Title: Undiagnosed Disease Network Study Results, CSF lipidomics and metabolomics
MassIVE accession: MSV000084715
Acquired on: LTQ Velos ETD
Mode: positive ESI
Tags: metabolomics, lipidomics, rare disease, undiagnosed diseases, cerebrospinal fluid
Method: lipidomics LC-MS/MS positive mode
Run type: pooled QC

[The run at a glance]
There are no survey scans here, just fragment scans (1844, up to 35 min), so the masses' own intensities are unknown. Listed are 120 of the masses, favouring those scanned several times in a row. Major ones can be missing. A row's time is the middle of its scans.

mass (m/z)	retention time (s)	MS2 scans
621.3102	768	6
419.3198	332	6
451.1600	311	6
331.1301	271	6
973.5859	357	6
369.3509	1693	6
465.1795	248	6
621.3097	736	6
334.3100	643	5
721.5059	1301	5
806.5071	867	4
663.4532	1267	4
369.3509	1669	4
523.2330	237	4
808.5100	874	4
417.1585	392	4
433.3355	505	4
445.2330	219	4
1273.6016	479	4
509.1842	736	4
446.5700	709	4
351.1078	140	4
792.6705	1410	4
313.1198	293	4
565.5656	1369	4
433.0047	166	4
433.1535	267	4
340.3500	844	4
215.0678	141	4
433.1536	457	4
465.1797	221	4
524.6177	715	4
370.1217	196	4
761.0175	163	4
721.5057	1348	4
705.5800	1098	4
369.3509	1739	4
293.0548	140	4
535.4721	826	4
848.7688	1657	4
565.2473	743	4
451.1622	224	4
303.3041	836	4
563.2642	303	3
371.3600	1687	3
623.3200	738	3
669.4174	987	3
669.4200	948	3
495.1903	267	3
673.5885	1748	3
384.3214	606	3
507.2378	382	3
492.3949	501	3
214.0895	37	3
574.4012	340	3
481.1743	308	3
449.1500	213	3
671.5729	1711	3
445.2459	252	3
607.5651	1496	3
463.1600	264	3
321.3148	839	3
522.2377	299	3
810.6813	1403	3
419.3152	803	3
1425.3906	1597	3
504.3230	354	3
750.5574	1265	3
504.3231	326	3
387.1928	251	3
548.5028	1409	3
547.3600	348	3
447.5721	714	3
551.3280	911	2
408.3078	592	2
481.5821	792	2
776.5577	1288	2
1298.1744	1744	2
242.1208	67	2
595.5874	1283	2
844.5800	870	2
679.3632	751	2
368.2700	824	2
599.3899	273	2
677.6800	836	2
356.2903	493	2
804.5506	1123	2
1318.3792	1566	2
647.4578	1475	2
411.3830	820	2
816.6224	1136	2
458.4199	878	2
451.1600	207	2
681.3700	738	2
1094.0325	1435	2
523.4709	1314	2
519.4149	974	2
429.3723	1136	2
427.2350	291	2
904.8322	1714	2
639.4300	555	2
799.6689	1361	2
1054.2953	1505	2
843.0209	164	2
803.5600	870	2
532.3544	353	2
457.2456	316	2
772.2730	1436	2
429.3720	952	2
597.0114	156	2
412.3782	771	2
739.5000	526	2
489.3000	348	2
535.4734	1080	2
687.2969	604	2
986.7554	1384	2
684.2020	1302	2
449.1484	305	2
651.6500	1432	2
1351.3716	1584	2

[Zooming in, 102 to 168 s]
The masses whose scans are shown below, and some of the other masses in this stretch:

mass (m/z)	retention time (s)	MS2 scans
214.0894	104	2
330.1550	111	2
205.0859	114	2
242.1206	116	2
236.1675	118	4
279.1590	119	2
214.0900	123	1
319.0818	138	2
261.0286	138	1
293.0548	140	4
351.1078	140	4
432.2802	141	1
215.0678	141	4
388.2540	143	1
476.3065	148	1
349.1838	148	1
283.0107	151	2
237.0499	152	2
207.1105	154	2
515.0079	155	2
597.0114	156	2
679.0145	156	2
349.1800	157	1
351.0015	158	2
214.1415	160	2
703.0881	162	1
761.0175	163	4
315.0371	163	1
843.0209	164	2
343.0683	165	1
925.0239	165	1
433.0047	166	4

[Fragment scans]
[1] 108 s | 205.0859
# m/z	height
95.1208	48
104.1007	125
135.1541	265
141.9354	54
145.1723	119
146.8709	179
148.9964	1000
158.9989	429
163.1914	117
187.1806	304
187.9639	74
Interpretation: Best ion formula, uncertain: C12H13O3+. A better scan would help confirm this. Some main peaks are unassigned, so the spectrum may be mixed.

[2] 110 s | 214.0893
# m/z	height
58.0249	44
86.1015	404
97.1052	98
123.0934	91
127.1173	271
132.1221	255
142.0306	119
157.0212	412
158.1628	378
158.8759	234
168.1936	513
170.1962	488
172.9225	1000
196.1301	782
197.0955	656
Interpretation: Best ion formula, uncertain: C10H16NO2S+. A better scan would help confirm this. Some main peaks are unassigned, so the spectrum may be mixed.

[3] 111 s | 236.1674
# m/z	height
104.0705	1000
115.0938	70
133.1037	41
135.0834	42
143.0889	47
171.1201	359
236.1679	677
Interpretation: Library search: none. Candidate ion formulas, none certain: C11H26NO2S+, score 0.87. Top candidate: [M+H]+ of C11H25NO2S. Under C11H26NO2S+: peaks explained: 171.1201 C10H19S+, 143.0889 C8H15S+, 135.0834 C6H15OS+, 133.1037 C7H17S+, 104.0705 C4H10NO2+.

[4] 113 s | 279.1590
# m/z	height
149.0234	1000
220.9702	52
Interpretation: C16H23O4+; most likely C16H22O4 as [M+H]+. No structure assigned. Confidence 0.90. Class: Benzene and substituted derivatives. A better scan would help confirm this.
Possible structures for C16H22O4 [M+H]+ (probability): 0.29 Dibutyl phthalate, CCCCOC(=O)c1ccccc1C(=O)OCCCC; 0.09 Diisobutyl phthalate, CC(C)COC(=O)c1ccccc1C(=O)OCC(C)C; 0.06 MEHP, CCCCC(CC)COC(=O)c1ccccc1C(=O)O; 0.04 Octyl hydrogen phthalate, CCCCCCCCOC(=O)c1ccccc1C(=O)O; 0.52 something else

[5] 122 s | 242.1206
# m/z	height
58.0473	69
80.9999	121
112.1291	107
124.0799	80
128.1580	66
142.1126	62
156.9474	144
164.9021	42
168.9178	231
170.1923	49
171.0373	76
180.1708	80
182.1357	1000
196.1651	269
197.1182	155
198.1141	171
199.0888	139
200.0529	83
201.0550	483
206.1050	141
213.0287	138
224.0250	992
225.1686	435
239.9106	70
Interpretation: Best ion formula, uncertain: C12H20NO2S+. A better scan would help confirm this. Some main peaks are unassigned, so the spectrum may be mixed.

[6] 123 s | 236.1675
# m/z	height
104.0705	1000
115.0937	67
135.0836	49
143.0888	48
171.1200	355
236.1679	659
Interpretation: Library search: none. Candidate ion formulas, none certain: C11H26NO2S+, score 0.89. Top candidate: [M+H]+ of C11H25NO2S. Under C11H26NO2S+: fragment formulas: 171.1200 C10H19S+, 135.0836 C6H15OS+, 104.0705 C4H10NO2+.

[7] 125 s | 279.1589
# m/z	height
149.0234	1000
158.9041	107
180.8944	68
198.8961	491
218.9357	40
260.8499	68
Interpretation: C16H23O4+; most likely C16H22O4 as [M+H]+. No structure assigned. Confidence 0.82.
Possible structures for C16H22O4 [M+H]+ (probability): 0.11 Octyl hydrogen phthalate, CCCCCCCCOC(=O)c1ccccc1C(=O)O; 0.89 something else

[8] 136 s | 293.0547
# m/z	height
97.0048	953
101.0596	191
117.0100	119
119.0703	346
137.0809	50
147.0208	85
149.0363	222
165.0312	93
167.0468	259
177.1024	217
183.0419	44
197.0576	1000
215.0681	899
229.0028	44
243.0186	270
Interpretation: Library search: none. Candidate ion formulas, none certain: C7H19O8P2+, score 0.61. Top candidate: [M+H]+ of C7H18O8P2. Under C7H19O8P2+: assigned ions: 243.0186 C6H13O6P2+, 197.0576 C6H14O5P+, 167.0468 C5H12O4P+, 149.0363 C5H10O3P+, 119.0703 C5H11O3+, 97.0048 CH6O3P+.

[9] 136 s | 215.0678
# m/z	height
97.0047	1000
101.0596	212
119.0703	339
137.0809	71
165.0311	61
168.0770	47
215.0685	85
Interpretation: Best ion formula, uncertain: C6H16O6P+. Confidence 0.68. Class: Organic phosphonic acids and derivatives.

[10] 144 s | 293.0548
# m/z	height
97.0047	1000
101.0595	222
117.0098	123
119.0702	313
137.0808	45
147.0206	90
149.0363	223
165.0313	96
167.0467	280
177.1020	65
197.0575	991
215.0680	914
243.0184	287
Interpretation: C7H19O8P2+; most likely C7H18O8P2 as [M+H]+. No structure assigned. This ion alone may not settle the call. Confidence 0.71.

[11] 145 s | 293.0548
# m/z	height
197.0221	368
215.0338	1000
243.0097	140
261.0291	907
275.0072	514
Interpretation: Best ion formula, uncertain: C7H19O8P2+. This ion alone may not settle the call. Some main peaks are unassigned, so the spectrum may be mixed.

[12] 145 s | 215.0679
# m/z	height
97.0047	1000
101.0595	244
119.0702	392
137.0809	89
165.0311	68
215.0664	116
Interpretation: Assigned ions: 119.0702 C5H11O3+, 97.0047 CH6O3P+. Best ion formula, uncertain: C6H16O6P+. Confidence 0.68. Class: Organic phosphonic acids and derivatives.

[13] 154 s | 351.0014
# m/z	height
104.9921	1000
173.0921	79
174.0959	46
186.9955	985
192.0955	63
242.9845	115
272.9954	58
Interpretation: Likely salt cluster ion: C8H12O8Na5+. Confidence 0.97.

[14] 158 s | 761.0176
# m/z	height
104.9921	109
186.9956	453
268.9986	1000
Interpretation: Likely salt cluster ion: C18H27O18Na10+. Confidence 0.85.

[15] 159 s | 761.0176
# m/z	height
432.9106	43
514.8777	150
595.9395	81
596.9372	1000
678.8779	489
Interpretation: Likely salt cluster ion: C18H27O18Na10+. A better scan would help confirm this. Confidence 0.84.

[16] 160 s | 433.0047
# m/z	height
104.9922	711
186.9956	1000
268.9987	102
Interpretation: Likely salt cluster ion: C10H15O10Na6+. Confidence 0.87.

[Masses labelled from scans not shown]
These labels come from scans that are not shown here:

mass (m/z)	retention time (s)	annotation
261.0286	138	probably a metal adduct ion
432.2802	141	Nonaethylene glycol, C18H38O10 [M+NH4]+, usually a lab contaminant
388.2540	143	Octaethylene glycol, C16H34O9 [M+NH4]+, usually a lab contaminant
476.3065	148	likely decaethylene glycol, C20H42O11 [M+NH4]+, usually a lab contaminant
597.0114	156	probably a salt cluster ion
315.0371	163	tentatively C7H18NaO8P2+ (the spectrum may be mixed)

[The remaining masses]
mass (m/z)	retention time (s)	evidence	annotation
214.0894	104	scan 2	tentatively C10H16NO2S+ (the spectrum may be mixed)
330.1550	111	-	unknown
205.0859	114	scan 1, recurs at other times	tentatively C12H13O3+ (the spectrum may be mixed) (perhaps background, or a peak's tail)
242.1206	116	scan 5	tentatively C12H20NO2S+ (the spectrum may be mixed)
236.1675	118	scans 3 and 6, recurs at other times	unknown (perhaps background, or a peak's tail)
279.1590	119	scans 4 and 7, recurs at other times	probably C16H22O4 [M+H]+ (perhaps background, or a peak's tail)
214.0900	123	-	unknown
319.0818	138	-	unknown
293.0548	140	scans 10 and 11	probably C7H18O8P2 [M+H]+
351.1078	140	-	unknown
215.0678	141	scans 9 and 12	tentatively C6H16O6P+
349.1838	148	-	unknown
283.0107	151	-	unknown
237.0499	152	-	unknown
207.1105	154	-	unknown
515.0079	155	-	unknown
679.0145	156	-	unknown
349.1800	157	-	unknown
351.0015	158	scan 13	probably a salt cluster ion
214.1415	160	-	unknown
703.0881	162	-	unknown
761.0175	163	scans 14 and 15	probably a salt cluster ion
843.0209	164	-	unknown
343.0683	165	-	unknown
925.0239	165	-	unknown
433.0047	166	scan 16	probably a salt cluster ion